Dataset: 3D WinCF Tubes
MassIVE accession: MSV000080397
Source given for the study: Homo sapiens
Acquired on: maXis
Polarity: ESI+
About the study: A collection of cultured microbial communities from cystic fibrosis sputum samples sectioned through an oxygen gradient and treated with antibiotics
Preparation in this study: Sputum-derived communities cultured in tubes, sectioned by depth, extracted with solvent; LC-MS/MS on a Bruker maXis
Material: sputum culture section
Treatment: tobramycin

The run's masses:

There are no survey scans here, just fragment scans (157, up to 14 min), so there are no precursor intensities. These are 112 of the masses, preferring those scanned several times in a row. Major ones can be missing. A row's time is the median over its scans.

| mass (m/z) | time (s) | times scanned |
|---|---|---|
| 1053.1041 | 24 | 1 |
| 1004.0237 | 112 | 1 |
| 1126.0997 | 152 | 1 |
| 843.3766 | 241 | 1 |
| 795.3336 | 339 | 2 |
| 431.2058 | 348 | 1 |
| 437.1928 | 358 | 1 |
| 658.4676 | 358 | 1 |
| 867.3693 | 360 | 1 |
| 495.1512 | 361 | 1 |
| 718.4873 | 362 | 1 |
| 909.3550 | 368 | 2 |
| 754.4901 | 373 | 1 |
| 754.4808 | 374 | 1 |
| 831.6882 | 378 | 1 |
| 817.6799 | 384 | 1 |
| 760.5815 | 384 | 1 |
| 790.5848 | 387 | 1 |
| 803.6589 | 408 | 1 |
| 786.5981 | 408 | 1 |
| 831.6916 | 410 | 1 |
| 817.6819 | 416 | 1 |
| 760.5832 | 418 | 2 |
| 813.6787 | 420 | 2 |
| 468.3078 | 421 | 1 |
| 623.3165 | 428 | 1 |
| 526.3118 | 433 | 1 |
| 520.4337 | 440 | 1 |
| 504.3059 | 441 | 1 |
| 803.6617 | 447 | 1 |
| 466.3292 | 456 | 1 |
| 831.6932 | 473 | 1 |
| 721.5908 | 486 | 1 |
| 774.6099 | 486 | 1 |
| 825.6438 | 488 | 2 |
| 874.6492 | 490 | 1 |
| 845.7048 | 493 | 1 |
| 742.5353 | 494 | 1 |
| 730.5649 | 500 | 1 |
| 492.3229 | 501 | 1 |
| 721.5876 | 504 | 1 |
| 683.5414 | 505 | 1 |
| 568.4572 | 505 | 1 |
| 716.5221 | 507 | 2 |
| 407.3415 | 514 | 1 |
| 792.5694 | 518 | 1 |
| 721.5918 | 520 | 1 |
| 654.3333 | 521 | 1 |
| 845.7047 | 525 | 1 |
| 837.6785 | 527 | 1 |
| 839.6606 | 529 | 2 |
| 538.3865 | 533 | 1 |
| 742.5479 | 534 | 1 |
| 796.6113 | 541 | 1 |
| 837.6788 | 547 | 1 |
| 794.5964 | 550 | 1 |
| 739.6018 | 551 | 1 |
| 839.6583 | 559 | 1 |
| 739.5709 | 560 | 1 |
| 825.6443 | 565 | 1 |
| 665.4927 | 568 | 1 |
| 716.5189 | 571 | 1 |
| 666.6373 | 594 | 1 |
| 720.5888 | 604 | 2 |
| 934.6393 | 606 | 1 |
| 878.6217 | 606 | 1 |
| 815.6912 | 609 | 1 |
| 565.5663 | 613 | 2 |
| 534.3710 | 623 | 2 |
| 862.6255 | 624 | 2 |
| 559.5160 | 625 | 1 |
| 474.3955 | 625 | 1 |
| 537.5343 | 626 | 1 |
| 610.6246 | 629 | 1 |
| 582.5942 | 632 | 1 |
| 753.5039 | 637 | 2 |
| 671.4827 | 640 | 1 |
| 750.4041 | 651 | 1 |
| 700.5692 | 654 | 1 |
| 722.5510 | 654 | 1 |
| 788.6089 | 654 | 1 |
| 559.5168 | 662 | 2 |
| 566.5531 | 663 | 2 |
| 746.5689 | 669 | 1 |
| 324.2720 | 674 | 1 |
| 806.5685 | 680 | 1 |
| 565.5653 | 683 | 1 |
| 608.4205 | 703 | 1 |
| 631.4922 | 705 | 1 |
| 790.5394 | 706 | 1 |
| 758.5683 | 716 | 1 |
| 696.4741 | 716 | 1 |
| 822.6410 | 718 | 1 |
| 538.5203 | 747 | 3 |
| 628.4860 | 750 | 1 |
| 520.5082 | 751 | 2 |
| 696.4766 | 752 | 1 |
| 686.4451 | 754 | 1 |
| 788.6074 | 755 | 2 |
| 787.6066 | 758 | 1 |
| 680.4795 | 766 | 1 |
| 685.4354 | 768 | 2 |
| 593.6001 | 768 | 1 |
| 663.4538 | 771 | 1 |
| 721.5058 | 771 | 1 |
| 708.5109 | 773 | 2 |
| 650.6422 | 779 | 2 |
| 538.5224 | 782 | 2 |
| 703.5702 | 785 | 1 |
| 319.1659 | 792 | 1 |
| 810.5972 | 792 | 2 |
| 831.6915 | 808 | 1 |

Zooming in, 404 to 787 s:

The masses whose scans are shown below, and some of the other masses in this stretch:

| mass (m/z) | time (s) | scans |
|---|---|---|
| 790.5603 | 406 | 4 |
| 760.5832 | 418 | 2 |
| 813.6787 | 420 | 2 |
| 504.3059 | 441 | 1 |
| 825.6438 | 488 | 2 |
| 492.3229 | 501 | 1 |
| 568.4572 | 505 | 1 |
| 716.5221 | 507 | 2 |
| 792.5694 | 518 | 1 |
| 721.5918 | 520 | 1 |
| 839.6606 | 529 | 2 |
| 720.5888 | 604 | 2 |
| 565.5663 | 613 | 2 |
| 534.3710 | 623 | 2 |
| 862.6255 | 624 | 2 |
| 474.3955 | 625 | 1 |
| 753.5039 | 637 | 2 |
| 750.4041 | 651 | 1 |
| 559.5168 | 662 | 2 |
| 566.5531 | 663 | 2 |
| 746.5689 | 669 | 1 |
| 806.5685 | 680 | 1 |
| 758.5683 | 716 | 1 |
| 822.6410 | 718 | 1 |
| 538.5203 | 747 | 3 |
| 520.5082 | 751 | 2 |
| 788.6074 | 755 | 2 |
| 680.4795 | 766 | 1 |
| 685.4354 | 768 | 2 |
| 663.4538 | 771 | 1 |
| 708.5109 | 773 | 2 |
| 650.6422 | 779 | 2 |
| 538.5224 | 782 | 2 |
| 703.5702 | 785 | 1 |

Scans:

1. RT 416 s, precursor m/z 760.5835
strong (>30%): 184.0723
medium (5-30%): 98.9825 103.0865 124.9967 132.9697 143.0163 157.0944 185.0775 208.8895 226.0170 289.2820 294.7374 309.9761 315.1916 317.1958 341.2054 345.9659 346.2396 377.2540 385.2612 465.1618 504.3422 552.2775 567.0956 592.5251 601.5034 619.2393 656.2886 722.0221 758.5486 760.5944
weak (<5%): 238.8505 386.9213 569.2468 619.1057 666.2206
Level 3: PC 34:1 | C42H82NO8P | [M+H]+.
Fragment ions:
98.9825 H4O4P+
341.2054 C15H34O6P+
504.3422 C26H51NO6P+
592.5251 C37H70NO4+

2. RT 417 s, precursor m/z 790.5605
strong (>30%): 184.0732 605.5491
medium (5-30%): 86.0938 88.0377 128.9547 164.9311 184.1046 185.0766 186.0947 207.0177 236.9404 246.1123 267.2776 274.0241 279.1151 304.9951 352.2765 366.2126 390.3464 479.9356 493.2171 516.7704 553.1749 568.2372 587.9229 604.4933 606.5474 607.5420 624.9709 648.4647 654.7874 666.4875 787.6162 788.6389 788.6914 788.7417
phosphatidylserine; PS 36:1; C42H80NO10P; [M+H]+. Sum composition; the individual chains are not resolved.
Fragment ions:
88.0377 C3H6NO2+
246.1123 C14H16NO3+
274.0241 C13H9NO4P+
493.2171 C22H38O10P+
604.4933 C37H66NO5+
605.5491 C39H73O4+
607.5420 C35H76O5P+

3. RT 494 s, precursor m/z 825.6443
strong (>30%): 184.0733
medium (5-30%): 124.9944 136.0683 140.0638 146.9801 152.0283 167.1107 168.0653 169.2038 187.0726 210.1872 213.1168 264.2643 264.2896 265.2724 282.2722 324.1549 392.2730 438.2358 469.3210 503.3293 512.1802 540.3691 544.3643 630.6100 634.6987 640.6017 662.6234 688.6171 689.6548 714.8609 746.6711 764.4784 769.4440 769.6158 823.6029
A weak lead: SM 42:4;O3, C47H89N2O7P, [M+H]+. Confidence 0.58.
Fragment ions:
168.0653 C8H10NO3+
187.0726 C5H16O5P+
324.1549 C13H27NO6P+
469.3210 C25H46N2O4P+
640.6017 C43H78NO2+
769.6158 C44H86N2O6P+

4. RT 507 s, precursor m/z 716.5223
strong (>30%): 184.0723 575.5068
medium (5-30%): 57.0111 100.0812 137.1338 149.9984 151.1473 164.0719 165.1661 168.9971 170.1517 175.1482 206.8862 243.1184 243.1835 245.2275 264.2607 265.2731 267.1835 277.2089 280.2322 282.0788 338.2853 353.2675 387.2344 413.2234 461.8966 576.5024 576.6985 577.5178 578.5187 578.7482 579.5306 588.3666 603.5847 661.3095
Ion formula C39H75NO8P+; adduct and structure open.

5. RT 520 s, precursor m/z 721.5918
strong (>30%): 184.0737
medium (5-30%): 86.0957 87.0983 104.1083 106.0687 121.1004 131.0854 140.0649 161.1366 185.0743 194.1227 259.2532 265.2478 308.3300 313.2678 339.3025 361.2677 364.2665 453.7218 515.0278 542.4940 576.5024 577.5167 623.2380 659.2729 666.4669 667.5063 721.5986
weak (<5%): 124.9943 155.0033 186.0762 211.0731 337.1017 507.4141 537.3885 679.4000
A weak lead: PC O-32:0, C40H82NO7P, [M+H]+. What was isolated is the M+1 isotope of that ion. Confidence 0.65.

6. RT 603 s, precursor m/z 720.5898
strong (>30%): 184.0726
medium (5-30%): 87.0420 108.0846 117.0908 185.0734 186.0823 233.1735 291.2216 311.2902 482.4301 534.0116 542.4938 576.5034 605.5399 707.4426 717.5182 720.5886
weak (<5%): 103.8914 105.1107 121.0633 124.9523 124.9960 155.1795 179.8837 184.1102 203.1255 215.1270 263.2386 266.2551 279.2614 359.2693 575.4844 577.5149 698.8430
ether phosphatidylcholine; PC O-32:0; C40H82NO7P; [M+H]+. Sum composition; the individual chains are not resolved.
Fragment ions:
117.0908 C6H13O2+
121.0633 C8H9O+
155.1795 C11H23+
203.1255 C10H19O4+
215.1270 C11H19O4+
233.1735 C12H25O4+
577.5149 C37H69O4+
720.5886 C40H83NO7P+ precursor

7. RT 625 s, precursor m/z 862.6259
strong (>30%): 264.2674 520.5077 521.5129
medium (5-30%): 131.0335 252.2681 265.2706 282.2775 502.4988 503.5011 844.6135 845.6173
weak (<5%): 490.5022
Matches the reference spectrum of Hex2Cer 18:1;O2/16:0: C46H87NO13, ion [M+H]+.
Fragment ions:
252.2681 C17H34N+
264.2674 C18H34N+
282.2775 C18H36NO+
502.4988 C34H64NO+
520.5077 C34H66NO2+
844.6135 C46H86NO12+

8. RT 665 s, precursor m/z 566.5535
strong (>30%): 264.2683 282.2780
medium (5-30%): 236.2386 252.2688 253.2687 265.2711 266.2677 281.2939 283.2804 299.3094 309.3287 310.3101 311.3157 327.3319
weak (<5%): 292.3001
Level 3: Cer 18:1;O2/18:0 | C36H71NO3 | [M+H]+.
Fragment ions:
252.2688 C17H34N+
264.2683 C18H34N+
282.2780 C18H36NO+
292.3001 C20H38N+
310.3101 C20H40NO+

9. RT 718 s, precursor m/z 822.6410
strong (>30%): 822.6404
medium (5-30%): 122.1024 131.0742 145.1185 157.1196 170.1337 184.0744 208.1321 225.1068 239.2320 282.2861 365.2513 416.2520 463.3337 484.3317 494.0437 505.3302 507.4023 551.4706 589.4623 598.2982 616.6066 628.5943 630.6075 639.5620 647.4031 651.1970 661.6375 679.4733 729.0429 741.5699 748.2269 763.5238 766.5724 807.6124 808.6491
[M+H]+ of PC O-40:5, C48H88NO7P (rule-based lipid annotation).
Fragment ions:
208.1321 C12H18NO2+
463.3337 C28H48O3P+
679.4733 C39H68O7P+
766.5724 C44H81NO7P+
822.6404 C48H89NO7P+ precursor

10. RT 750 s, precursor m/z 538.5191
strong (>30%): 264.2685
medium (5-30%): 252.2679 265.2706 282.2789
Lipid: Cer 18:1;O2/16:0 (C34H67NO3, [M+H]+).
Fragment ions:
252.2679 C17H34N+
264.2685 C18H34N+
282.2789 C18H36NO+

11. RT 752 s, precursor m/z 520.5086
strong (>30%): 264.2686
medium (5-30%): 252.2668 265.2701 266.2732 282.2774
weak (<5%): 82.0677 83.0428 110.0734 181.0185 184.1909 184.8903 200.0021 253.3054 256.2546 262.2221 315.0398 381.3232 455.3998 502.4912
Appears at about the same time as scan 10, and the two masses fit one molecule, C34H67NO3, as [M+H]+ there and [M+H-H2O]+ here. [M+H-H2O]+ of Cer 18:1;O2/16:0, C34H67NO3 (rule-based lipid annotation).
Fragment ions:
252.2668 C17H34N+
264.2686 C18H34N+
282.2774 C18H36NO+

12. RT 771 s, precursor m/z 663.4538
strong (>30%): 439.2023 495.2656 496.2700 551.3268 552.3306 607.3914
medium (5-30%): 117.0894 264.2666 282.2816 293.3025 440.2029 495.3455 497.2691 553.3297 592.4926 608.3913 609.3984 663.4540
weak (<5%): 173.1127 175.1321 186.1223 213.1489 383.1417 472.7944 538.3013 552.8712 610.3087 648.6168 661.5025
Level 3: C42H63O4P | [M+H]+ | Tris(2,4-di-tert-butylphenyl)phosphate or isomer | c1cc(C(C)(C)C)cc(C(C)(C)C)c1OP(=O)(Oc1ccc(C(C)(C)C)cc1C(C)(C)C)Oc1ccc(C(C)(C)C)cc1C(C)(C)C.
Fragment ions:
383.1417 C22H24O4P+
439.2023 C26H32O4P+
495.2656 C30H40O4P+
551.3268 C34H48O4P+
607.3914 C38H56O4P+
663.4540 C42H64O4P+ precursor

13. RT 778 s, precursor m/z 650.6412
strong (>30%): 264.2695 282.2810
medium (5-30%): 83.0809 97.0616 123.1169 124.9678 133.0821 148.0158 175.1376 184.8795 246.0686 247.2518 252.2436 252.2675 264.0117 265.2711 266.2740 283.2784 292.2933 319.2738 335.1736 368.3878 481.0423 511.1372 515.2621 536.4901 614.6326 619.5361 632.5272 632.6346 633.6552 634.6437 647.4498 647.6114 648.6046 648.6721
[M+H]+ of Cer 18:1;O2/24:0, C42H83NO3 (rule-based lipid annotation).
Fragment ions:
123.1169 C9H15+
252.2675 C17H34N+
264.2695 C18H34N+
368.3878 C24H50NO+
632.6346 C42H82NO2+

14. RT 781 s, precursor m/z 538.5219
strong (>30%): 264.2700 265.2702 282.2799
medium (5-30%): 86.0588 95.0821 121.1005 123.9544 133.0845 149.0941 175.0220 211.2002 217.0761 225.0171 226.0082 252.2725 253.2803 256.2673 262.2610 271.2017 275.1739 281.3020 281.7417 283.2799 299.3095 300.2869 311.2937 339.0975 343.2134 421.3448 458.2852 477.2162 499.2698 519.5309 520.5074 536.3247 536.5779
Fragments are those of a ceramide. Mass fits Cer 18:1;O2/16:0, C34H67NO3, as [M+H]+.
Fragment ions:
86.0588 C4H8NO+
121.1005 C9H13+
264.2700 C18H34N+
282.2799 C18H36NO+
300.2869 C18H38NO2+
311.2937 C20H39O2+
520.5074 C34H66NO2+

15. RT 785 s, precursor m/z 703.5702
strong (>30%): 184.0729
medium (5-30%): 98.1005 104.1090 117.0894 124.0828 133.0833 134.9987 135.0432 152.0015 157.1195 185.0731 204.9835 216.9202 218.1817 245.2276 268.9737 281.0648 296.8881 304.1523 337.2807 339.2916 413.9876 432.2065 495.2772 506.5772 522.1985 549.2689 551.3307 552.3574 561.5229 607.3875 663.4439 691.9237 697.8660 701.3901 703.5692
sphingomyelin; SM 34:1;O2; C39H79N2O6P; [M+H]+.
Fragment ions:
117.0894 C6H13O2+
135.0432 C8H7O2+
245.2276 C18H29+
703.5692 C39H80N2O6P+ precursor

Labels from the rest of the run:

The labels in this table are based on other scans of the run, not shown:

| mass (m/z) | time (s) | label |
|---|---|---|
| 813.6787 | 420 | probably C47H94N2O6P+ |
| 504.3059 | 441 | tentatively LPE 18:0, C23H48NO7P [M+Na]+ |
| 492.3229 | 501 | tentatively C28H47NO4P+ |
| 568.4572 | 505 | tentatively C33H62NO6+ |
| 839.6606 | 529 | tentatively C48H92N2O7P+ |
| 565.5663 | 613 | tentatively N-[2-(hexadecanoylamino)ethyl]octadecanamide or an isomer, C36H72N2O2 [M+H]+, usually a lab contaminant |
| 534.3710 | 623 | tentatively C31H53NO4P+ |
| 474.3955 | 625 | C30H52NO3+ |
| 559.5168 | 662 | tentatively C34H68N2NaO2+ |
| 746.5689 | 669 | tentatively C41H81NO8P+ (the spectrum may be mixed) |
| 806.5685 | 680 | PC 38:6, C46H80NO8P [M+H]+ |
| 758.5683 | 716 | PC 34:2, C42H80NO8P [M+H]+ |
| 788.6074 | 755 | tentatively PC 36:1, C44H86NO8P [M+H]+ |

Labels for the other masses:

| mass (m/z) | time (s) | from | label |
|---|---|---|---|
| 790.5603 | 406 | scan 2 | PS 36:1, C42H80NO10P [M+H]+ |
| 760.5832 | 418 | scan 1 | PC 34:1, C42H82NO8P [M+H]+ |
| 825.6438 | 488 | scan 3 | tentatively SM 42:4;O3, C47H89N2O7P [M+H]+ |
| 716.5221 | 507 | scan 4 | probably C39H75NO8P+ |
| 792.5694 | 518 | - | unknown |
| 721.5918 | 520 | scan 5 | perhaps an isotope peak of C40H83NO7P+ |
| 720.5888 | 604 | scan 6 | PC O-32:0, C40H82NO7P [M+H]+ |
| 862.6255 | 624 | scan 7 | putatively Hex2Cer 18:1;O2/16:0, C46H87NO13 [M+H]+ |
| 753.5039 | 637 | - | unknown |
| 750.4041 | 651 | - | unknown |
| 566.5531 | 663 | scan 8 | Cer 18:1;O2/18:0, C36H71NO3 [M+H]+ |
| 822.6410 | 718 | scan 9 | PC O-40:5, C48H88NO7P [M+H]+ |
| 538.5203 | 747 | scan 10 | Cer 18:1;O2/16:0, C34H67NO3 [M+H]+ |
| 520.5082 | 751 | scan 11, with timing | probably [M+H-H2O]+ of the molecule that gives 538.5203 (Cer 18:1;O2/16:0) |
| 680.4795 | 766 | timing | probably [M+NH4]+ of the molecule that gives 663.4538 (tentatively Tris(2,4-di-tert-butylphenyl)phosphate or an isomer), usually a lab contaminant |
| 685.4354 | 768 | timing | probably [M+Na]+ of the molecule that gives 663.4538 (tentatively Tris(2,4-di-tert-butylphenyl)phosphate or an isomer), usually a lab contaminant |
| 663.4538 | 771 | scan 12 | tentatively Tris(2,4-di-tert-butylphenyl)phosphate or an isomer, C42H63O4P [M+H]+, usually a lab contaminant |
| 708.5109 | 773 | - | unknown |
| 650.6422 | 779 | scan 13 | Cer 18:1;O2/24:0, C42H83NO3 [M+H]+ |
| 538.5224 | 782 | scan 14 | Cer 18:1;O2/16:0, C34H67NO3 [M+H]+ |
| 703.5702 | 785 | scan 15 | SM 34:1;O2, C39H79N2O6P [M+H]+ |

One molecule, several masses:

- At 747 s, 2 masses probably come from one molecule, Cer 18:1;O2/16:0 (C34H67NO3): 538.5203 [M+H]+ and 520.5082 [M+H-H2O]+.
- At 771 s, 3 masses probably come from one molecule, tentatively Tris(2,4-di-tert-butylphenyl)phosphate or an isomer (C42H63O4P), usually a lab contaminant: 663.4538 [M+H]+, 685.4354 [M+Na]+ and 680.4795 [M+NH4]+.